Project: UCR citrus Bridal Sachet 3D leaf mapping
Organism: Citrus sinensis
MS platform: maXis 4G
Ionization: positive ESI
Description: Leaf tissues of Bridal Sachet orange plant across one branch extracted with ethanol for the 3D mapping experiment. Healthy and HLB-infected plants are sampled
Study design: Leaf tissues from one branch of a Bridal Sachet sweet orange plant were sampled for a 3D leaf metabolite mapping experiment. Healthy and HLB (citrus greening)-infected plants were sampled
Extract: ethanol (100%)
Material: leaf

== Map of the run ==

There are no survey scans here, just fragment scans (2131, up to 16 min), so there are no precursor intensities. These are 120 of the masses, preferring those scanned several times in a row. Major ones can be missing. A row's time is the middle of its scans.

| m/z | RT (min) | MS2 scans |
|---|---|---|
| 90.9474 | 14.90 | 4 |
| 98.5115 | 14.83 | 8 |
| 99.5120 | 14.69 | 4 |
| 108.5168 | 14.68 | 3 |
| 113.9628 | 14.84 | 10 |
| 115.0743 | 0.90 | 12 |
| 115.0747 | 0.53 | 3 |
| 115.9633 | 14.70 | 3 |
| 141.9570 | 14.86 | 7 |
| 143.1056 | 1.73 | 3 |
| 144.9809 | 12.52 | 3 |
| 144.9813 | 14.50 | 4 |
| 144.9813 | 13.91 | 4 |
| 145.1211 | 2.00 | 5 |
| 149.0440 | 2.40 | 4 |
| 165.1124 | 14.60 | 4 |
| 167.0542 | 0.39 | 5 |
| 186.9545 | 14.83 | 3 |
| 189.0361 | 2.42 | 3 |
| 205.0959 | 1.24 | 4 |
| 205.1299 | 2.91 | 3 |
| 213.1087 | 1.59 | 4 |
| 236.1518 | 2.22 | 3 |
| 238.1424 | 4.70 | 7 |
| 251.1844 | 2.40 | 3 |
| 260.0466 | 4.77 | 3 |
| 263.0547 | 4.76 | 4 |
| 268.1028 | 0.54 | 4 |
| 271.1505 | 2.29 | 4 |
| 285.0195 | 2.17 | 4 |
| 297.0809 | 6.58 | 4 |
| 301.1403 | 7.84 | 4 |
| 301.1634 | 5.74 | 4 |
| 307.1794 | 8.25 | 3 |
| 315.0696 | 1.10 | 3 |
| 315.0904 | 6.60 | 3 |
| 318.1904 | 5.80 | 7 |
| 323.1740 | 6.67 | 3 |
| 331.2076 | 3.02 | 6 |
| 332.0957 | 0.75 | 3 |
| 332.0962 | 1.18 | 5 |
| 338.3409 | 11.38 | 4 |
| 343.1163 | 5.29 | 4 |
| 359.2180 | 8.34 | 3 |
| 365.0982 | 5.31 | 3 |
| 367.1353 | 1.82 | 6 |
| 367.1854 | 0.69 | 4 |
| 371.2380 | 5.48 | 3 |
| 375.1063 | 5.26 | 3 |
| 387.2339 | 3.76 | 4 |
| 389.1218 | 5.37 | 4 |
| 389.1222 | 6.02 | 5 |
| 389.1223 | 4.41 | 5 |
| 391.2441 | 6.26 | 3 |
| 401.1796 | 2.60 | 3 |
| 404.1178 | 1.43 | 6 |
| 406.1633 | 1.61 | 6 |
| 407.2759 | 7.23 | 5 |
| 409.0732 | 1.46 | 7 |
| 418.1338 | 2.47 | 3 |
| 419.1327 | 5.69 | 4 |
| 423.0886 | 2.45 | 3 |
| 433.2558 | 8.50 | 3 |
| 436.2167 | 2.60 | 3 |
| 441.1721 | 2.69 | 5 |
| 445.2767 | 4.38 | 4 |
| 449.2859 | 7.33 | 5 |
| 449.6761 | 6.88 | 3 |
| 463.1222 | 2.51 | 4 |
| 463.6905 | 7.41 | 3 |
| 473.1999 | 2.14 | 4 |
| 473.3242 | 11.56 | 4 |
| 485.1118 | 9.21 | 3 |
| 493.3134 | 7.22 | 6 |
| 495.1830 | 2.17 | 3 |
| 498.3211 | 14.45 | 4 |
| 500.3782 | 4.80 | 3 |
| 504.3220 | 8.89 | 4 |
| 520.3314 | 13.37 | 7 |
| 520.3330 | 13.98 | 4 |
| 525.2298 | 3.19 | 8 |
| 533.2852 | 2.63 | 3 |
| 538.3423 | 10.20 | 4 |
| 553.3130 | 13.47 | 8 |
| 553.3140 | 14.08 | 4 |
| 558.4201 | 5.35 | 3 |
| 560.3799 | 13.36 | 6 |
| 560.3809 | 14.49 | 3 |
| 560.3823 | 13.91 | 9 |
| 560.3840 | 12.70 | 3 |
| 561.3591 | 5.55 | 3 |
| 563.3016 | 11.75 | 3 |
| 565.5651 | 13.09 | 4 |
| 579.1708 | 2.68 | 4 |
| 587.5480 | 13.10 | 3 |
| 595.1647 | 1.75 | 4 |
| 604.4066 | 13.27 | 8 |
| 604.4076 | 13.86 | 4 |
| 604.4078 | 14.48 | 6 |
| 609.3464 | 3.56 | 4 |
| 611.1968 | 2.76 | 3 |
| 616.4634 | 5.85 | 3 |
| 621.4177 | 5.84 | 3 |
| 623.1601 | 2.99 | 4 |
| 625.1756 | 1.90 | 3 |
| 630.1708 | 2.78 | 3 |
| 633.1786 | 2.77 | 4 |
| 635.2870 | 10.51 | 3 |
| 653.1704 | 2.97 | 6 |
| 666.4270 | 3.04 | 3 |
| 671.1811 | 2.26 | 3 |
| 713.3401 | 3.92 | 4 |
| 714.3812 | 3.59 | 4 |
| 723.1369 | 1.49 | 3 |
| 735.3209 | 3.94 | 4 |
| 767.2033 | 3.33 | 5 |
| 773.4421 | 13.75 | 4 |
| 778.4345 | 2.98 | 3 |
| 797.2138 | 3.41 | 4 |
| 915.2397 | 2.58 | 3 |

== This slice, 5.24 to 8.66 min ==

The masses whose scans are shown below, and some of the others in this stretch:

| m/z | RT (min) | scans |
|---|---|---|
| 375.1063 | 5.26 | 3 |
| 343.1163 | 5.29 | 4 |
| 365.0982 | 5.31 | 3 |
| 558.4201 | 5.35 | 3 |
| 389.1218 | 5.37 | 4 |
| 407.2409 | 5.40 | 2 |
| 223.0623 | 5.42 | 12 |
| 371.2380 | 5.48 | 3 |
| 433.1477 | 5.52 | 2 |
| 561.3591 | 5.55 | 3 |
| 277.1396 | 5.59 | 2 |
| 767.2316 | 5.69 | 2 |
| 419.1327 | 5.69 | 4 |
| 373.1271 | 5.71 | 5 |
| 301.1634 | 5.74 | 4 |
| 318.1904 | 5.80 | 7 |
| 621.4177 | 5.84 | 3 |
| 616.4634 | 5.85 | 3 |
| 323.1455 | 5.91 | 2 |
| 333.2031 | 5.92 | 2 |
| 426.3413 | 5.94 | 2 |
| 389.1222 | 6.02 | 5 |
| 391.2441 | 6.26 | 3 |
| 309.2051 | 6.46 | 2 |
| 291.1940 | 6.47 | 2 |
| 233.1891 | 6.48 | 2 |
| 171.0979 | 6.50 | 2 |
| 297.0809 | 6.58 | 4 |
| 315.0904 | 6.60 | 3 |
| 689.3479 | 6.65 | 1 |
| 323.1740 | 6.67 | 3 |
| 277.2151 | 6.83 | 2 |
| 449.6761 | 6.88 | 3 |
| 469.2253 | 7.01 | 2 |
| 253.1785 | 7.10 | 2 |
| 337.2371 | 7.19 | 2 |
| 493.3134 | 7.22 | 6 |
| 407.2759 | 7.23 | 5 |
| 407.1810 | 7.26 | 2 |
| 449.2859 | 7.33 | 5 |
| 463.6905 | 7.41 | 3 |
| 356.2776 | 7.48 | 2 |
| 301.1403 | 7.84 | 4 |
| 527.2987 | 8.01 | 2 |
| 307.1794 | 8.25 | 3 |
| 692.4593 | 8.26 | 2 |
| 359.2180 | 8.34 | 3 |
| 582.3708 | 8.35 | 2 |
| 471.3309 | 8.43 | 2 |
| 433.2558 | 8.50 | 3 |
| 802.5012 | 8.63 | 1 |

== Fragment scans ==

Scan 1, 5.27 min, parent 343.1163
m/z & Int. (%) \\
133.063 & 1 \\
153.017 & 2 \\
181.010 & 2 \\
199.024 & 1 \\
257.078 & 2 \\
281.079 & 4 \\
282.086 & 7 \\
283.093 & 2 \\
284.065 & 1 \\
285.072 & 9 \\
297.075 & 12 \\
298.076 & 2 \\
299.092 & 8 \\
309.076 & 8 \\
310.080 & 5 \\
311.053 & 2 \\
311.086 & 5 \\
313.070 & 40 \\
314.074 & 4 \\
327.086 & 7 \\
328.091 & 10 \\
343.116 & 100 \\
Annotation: [M+H]+ of Scutellarein tetramethyl ether (C19H18O6); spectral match. O(C)c1ccc(-c2cc(=O)c3c(OC)c(OC)c(OC)cc3o2)cc1 Isomers are not excluded.
Fragment ions: 343.116 precursor; 327.086 C18H15O6+ (loss of CH4); 313.070 C17H13O6+ (loss of C2H6); 309.076 C18H13O5+; 299.092 C17H15O5+ (loss of C2H4O); 297.075 C17H13O5+ (loss of C2H6O); 285.072 C16H13O5+ (loss of C3H6O); 283.093 C17H15O4+ (loss of C2H4O2); 281.079 C17H13O4+ (loss of C2H6O2); 257.078 C15H13O4+ (loss of C4H6O2); 199.024 C8H7O6+; 153.017 C7H5O4+; 133.063 C9H9O+

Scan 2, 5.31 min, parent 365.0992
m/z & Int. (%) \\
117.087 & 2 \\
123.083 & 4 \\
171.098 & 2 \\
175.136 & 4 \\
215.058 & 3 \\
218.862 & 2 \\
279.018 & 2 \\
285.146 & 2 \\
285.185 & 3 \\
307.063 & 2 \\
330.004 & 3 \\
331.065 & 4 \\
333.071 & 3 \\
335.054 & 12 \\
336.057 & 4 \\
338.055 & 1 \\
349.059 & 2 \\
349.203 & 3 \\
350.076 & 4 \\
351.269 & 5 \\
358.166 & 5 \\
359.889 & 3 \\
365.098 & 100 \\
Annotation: Elutes with scan 1, and together they fit one molecule, C19H18O6, as [M+H]+ there and [M+Na]+ here. The ion is then C19H18NaO6+.

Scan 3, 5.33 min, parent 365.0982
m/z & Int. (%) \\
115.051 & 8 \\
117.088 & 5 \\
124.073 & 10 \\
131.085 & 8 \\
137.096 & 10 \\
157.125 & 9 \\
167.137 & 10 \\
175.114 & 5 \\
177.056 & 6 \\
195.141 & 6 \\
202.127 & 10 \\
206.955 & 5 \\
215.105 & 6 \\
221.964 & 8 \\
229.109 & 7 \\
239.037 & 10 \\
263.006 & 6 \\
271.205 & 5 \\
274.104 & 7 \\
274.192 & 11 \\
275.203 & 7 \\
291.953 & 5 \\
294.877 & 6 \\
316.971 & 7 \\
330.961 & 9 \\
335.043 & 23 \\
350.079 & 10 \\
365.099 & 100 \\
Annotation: Comes out with scan 1, and the two masses fit one molecule, C19H18O6, as [M+H]+ there and [M+Na]+ here. That would make the ion C19H18NaO6+.

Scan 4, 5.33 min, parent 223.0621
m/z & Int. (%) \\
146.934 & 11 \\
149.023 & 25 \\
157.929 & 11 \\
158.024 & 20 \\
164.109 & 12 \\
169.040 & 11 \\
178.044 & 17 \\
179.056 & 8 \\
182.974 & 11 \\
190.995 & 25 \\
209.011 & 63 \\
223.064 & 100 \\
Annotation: Probably not a sample metabolite as such: iron adduct ion, FeC7H19O4+. A better scan would help confirm this. (p = 0.77)

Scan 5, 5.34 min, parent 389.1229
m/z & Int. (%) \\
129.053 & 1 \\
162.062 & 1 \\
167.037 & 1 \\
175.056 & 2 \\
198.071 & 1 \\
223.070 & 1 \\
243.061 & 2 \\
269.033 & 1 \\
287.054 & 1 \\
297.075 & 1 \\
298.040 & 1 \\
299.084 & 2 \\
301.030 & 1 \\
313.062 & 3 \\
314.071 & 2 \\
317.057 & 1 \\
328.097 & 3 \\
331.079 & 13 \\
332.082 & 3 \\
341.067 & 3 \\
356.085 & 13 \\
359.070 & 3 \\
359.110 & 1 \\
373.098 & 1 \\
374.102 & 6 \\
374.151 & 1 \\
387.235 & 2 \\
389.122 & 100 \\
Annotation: [M+H]+ of C20H20O8; a weak lead is Artemetin, COc1ccc(-c2oc3cc(OC)c(OC)c(O)c3c(=O)c2OC)cc1OC or something close to it. (p = 0.56).
Fragment ions: 389.122 precursor; 359.110 C19H19O7+ (loss of CH2O); 341.067 C18H13O7+; 331.079 C17H15O7+ (loss of C3H6O); 297.075 C17H13O5+ (loss of C3H8O3); 287.054 C15H11O6+; 129.053 C6H9O3+
Possible structures for C20H20O8 [M+H]+ (probability): Artemetin, COc1ccc(-c2oc3cc(OC)c(OC)c(O)c3c(=O)c2OC)cc1OC 0.09; 5-Demethylnobiletin, COc1ccc(-c2cc(=O)c3c(O)c(OC)c(OC)c(OC)c3o2)cc1OC 0.06; 5-Hydroxyauranetin, COc1ccc(-c2oc3c(OC)c(OC)c(OC)c(O)c3c(=O)c2OC)cc1 0.05; 8-C-Methylquercetagetin 3,6,7,4'-tetramethyl ether, COc1ccc(-c2oc3c(C)c(OC)c(OC)c(O)c3c(=O)c2OC)cc1O 0.04; COc1ccc(-c2oc3c(OC)c(CO)cc(O)c3c(=O)c2OC)cc1OC 0.03; something else 0.73

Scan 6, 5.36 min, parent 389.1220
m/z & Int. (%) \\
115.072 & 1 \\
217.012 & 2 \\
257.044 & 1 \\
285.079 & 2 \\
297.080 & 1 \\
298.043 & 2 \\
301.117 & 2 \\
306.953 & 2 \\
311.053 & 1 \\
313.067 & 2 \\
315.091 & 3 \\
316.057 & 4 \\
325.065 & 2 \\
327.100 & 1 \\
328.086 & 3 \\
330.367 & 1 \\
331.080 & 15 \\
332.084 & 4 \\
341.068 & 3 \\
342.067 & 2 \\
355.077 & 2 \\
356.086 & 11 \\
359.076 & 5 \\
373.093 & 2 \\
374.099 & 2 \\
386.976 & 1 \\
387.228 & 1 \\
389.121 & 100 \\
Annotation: [M+H]+ of C20H20O8; probably Artemetin, COc1ccc(-c2oc3cc(OC)c(OC)c(O)c3c(=O)c2OC)cc1OC or a near isomer. (p = 0.89). Likely class: Flavonoids.
Fragment ions: 389.121 precursor; 373.093 C19H17O8+ (loss of CH4); 359.076 C18H15O8+ (loss of C2H6); 355.077 C19H15O7+; 341.068 C18H13O7+; 331.080 C17H15O7+ (loss of C3H6O); 313.067 C17H13O6+ (loss of C3H8O2); 311.053 C17H11O6+; 257.044 C14H9O5+
Possible structures for C20H20O8 [M+H]+ (probability): Artemetin, COc1ccc(-c2oc3cc(OC)c(OC)c(O)c3c(=O)c2OC)cc1OC 0.26; COc1cc(OC)cc(-c2oc3cc(OC)c(O)c(OC)c3c(=O)c2OC)c1 0.16; 7-Hydroxy-3,5,6,3',4'-pentamethoxyflavone, COc1ccc(-c2oc3cc(O)c(OC)c(OC)c3c(=O)c2OC)cc1OC 0.12; 4'-Hydroxy-3,5,6,7,3'-pentamethoxyflavone, COc1cc(-c2oc3cc(OC)c(OC)c(OC)c3c(=O)c2OC)ccc1O 0.05; something else 0.41

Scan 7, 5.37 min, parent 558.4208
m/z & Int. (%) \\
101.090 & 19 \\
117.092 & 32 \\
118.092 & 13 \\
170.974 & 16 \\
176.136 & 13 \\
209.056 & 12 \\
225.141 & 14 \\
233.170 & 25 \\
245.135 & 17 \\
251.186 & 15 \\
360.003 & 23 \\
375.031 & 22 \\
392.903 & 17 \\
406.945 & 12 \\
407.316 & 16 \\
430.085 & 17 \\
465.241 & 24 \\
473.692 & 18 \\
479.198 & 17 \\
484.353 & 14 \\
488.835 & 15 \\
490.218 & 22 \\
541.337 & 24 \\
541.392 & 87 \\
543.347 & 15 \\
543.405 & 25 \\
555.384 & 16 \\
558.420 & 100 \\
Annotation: Ion formula C27H60NO10+; adduct and structure open. A better scan would help confirm this. Much of the strong signal is not assigned to this ion.

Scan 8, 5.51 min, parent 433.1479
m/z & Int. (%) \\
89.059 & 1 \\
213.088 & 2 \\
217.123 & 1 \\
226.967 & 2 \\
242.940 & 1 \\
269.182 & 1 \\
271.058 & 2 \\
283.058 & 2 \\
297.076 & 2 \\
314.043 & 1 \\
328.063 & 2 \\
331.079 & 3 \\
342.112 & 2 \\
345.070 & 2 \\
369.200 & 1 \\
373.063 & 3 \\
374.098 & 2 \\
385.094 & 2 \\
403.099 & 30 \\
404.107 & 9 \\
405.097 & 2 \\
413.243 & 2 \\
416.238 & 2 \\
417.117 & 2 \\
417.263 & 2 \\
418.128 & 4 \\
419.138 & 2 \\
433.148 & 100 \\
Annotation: Likely formula C22H24O9 ([M+H]+, ion C22H25O9+). (p = 0.86). Likely class: Flavonoids.
Fragment ions: 433.148 precursor; 417.117 C21H21O9+ (loss of CH4); 403.099 C20H19O9+ (loss of C2H6); 385.094 C20H17O8+; 331.079 C17H15O7+; 297.076 C17H13O5+; 283.058 C16H11O5+; 271.058 C15H11O5+; 217.123 C14H17O2+; 89.059 C4H9O2+

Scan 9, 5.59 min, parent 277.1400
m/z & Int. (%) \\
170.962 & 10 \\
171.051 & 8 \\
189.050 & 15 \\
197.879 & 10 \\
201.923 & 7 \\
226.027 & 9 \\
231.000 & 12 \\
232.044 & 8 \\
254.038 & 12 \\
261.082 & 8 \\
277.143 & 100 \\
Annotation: Best ion formula, uncertain: C14H22NaO4+. This ion alone may not settle the call.

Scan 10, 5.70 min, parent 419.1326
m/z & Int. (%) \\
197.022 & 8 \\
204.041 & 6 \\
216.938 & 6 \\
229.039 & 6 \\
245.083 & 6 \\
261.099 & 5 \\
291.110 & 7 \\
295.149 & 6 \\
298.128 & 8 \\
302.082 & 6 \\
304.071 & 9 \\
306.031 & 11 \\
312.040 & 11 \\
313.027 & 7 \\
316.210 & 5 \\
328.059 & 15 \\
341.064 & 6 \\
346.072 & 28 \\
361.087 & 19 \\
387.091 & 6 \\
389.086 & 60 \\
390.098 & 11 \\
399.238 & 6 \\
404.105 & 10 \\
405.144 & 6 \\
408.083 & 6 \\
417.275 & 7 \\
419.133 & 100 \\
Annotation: Likely formula C21H22O9 ([M+H]+, ion C21H23O9+). (p = 0.86). Likely class: Flavonoids.
Fragment ions: 419.133 precursor; 389.086 C19H17O9+ (loss of C2H6); 361.087 C18H17O8+ (loss of C3H6O); 341.064 C18H13O7+
Possible structures for C21H22O9 [M+H]+ (probability): Natsudaidain, COc1ccc(-c2oc3c(OC)c(OC)c(OC)c(OC)c3c(=O)c2O)cc1OC 0.10; 8-Hydroxy-3,5,7,3',4',5'-hexamethoxyflavone, COc1cc(-c2oc3c(O)c(OC)cc(OC)c3c(=O)c2OC)cc(OC)c1OC 0.08; 7-Hydroxy-3,3',4',5,6,8-hexamethoxyflavone, COc1ccc(-c2oc3c(OC)c(O)c(OC)c(OC)c3c(=O)c2OC)cc1OC 0.03; something else 0.79

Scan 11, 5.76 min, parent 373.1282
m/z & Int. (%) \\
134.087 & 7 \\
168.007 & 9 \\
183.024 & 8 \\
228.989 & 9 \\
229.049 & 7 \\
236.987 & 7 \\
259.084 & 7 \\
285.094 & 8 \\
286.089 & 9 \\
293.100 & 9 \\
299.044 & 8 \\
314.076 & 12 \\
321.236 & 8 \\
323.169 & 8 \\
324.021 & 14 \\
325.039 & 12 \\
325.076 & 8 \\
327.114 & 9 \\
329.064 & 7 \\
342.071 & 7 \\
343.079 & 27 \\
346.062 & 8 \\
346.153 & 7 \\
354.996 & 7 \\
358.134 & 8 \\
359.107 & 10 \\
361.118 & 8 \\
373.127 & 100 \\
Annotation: Ion formula C20H21O7+; adduct and structure open. A better scan would help confirm this.

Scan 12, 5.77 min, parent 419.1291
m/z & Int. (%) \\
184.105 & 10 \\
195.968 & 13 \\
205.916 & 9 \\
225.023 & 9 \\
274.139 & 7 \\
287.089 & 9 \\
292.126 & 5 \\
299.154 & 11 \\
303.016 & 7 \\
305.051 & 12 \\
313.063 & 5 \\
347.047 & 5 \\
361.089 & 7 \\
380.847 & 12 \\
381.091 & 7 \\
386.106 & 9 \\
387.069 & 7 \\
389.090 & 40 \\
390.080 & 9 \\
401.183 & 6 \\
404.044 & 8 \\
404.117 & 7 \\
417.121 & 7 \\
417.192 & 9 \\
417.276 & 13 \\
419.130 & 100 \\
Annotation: Ion formula C21H23O9+; adduct and structure open. A better scan would help confirm this.

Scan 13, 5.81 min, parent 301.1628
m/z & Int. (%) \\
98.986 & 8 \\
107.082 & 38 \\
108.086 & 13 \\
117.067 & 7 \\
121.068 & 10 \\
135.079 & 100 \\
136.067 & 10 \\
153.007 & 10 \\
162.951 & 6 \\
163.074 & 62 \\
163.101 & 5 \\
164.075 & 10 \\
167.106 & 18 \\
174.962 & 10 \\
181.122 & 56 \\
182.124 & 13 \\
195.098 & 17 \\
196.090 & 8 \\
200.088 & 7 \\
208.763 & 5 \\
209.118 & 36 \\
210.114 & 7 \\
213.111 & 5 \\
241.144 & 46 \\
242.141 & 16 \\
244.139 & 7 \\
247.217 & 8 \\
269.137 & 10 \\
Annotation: Likely formula C15H24O6 ([M+H]+, ion C15H25O6+). A better scan would help confirm this. (p = 0.91).
Fragment ions: 269.137 C14H21O5+ (loss of CH4O); 241.144 C13H21O4+ (loss of C2H4O2); 213.111 C11H17O4+ (loss of C4H8O2); 209.118 C12H17O3+ (loss of C3H8O3); 181.122 C11H17O2+; 167.106 C10H15O2+; 163.074 C10H11O2+; 135.079 C9H11O+

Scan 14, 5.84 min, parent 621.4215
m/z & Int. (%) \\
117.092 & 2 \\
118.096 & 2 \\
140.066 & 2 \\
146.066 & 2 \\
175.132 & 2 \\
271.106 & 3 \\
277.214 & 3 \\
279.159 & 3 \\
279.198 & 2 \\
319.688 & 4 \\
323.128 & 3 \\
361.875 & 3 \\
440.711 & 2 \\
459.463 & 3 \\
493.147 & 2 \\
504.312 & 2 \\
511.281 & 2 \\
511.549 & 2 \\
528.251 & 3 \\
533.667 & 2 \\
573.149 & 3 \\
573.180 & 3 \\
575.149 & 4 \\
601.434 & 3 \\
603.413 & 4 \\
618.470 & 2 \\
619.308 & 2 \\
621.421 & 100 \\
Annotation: Best ion formula, uncertain: C30H62NaO11+. This ion alone may not settle the call.

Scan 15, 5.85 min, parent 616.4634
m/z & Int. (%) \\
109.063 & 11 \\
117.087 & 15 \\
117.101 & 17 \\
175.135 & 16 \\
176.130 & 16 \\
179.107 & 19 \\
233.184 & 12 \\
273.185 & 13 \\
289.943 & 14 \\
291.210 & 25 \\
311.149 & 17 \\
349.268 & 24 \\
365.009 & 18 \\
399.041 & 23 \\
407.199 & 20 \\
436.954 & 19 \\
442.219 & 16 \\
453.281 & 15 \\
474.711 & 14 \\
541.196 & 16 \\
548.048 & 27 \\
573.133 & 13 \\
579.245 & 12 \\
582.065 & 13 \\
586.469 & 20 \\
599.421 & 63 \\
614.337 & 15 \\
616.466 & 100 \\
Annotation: Best ion formula, uncertain: C30H66NO11+. A better scan would help confirm this.

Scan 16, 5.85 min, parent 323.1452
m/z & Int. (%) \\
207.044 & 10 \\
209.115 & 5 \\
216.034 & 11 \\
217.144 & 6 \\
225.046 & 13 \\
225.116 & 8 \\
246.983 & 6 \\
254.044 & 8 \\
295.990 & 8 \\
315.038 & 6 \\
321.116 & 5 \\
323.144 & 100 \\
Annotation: Ion formula C15H24NaO6+; adduct and structure open. This ion alone may not settle the call.

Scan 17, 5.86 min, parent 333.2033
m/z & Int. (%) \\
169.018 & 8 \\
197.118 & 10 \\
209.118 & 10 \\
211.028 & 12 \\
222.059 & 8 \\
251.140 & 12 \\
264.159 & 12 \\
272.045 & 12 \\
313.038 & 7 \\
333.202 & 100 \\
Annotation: Best ion formula, uncertain: C20H29O4+. A better scan would help confirm this.

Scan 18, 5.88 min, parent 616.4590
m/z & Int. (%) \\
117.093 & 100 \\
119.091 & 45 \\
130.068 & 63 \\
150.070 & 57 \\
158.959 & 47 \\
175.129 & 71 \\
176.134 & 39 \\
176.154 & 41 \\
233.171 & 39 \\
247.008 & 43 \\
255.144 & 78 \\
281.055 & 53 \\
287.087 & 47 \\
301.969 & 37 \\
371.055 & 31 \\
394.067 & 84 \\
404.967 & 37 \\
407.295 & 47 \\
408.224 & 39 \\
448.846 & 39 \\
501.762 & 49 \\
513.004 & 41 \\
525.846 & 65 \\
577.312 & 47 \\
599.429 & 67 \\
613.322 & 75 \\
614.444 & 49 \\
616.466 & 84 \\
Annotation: Best ion formula, uncertain: C30H66NO11+. A better scan would help confirm this. Much of the strong signal is not assigned to this ion.

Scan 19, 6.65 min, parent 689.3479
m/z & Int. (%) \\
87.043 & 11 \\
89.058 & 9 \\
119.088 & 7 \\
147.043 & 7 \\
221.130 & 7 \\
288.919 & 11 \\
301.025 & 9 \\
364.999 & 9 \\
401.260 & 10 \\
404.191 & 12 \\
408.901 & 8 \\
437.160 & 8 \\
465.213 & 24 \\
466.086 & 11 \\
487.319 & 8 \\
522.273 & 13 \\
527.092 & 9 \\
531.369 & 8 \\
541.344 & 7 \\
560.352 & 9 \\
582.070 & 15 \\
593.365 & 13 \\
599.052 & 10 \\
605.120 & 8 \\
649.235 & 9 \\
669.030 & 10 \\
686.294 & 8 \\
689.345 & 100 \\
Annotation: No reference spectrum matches. Formula: undetermined. Fragments with one fitting formula: 87.043 C4H7O2+.

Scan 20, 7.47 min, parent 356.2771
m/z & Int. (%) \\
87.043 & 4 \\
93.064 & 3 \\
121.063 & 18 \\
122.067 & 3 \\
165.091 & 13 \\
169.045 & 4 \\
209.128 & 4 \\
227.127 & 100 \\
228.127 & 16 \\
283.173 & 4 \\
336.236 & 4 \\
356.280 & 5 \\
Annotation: Tentatively CC(C)(C)CC(C)(C)c1ccc(OCCOCCOCCO)cc1 (C20H34O4, [M+NH4]+). A better scan would help confirm this. (p = 0.58).
Fragment ions: 356.280 precursor; 227.127 C12H19O4+; 165.091 C10H13O2+; 87.043 C4H7O2+
Possible structures for C20H34O4 [M+NH4]+ (probability): CC(C)(C)CC(C)(C)c1ccc(OCCOCCOCCO)cc1 0.58; CCCCCC(C)(C)c1ccc(OCCOCCOCCO)cc1 0.03; something else 0.39

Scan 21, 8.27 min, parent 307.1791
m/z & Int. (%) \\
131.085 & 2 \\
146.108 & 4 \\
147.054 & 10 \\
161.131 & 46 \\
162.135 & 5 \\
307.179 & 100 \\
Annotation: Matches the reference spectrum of Fenazaquin. Formula C20H22N2O, ion [M+H]+, structure CC(C)(C)c1ccc(CCOc2ncnc3ccccc23)cc1. Stereochemistry is not determined.
Fragment ions: 307.179 precursor; 161.131 C12H17+; 147.054 C8H7N2O+; 131.085 C10H11+

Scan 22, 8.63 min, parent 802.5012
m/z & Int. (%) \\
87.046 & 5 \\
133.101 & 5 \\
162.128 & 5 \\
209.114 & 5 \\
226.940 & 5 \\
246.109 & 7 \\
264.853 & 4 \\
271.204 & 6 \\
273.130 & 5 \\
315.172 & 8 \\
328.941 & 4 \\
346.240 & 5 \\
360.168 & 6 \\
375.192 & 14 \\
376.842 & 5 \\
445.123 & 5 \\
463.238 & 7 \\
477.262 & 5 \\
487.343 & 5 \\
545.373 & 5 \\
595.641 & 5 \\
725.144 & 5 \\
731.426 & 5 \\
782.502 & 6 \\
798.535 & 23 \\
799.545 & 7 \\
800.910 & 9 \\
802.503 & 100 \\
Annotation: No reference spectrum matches. Formula: undetermined. Fragments with one fitting formula: 162.128 C11H16N+, 133.101 C10H13+.

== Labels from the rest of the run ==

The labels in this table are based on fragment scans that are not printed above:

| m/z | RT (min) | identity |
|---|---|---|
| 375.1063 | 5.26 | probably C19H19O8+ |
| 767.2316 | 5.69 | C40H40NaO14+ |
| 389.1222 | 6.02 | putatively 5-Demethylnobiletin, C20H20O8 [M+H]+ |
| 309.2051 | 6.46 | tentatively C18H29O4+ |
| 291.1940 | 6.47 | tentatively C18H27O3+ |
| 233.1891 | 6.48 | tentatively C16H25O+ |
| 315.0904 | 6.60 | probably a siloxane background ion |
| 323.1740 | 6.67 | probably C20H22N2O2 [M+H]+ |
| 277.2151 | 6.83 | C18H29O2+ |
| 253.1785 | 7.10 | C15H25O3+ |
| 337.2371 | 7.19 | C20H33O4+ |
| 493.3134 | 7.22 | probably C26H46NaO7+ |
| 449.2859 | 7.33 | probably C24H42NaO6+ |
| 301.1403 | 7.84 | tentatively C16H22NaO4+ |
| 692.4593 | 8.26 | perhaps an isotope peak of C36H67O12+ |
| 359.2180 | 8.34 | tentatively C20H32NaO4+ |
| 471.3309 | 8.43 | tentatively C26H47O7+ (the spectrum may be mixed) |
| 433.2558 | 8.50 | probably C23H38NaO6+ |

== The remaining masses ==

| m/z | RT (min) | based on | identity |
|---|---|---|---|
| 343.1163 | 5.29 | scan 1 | putatively Scutellarein tetramethyl ether, C19H18O6 [M+H]+ |
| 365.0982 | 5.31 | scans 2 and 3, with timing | probably [M+Na]+ of the molecule that gives 343.1163 (putatively Scutellarein tetramethyl ether) |
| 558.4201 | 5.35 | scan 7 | probably C27H60NO10+ (the spectrum may be mixed) |
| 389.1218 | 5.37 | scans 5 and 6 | likely Artemetin or an isomer, C20H20O8 [M+H]+ |
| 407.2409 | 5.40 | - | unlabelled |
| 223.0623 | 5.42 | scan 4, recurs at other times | probably an iron adduct ion (perhaps background, or a peak's tail) |
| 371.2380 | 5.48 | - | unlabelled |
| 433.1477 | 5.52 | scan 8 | probably C22H24O9 [M+H]+ |
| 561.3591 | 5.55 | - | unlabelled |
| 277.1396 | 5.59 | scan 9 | tentatively C14H22NaO4+ |
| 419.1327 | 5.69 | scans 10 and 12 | probably C21H22O9 [M+H]+ |
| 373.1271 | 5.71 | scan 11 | probably C20H21O7+ |
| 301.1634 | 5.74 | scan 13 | probably C15H24O6 [M+H]+ |
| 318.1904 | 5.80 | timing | probably [M+NH4]+ of the molecule that gives 301.1634 (C15H24O6) |
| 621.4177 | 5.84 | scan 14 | tentatively C30H62NaO11+ |
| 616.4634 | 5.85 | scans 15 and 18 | tentatively C30H66NO11+ |
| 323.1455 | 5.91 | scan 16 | probably C15H24NaO6+ |
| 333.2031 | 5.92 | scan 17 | tentatively C20H29O4+ |
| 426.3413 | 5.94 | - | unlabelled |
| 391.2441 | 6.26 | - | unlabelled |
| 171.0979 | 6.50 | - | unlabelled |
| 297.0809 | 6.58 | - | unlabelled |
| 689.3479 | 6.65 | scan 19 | unlabelled |
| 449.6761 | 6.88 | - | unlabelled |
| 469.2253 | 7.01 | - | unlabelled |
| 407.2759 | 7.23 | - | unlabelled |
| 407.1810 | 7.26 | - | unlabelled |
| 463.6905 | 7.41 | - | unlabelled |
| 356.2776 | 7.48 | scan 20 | tentatively CC(C)(C)CC(C)(C)c1ccc(OCCOCCOCCO)cc1, C20H34O4 [M+NH4]+, usually a lab contaminant |
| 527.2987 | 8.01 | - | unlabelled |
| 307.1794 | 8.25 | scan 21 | putatively Fenazaquin, C20H22N2O [M+H]+ |
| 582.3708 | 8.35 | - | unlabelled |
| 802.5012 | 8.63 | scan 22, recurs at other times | unlabelled (perhaps background, or a peak's tail) |

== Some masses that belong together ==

- At 5.29 min, 2 masses probably come from one molecule, putatively Scutellarein tetramethyl ether (C19H18O6): 343.1163 [M+H]+ and 365.0982 [M+Na]+.
- At 5.74 min, 2 masses probably come from one molecule, C15H24O6: 301.1634 [M+H]+ and 318.1904 [M+NH4]+.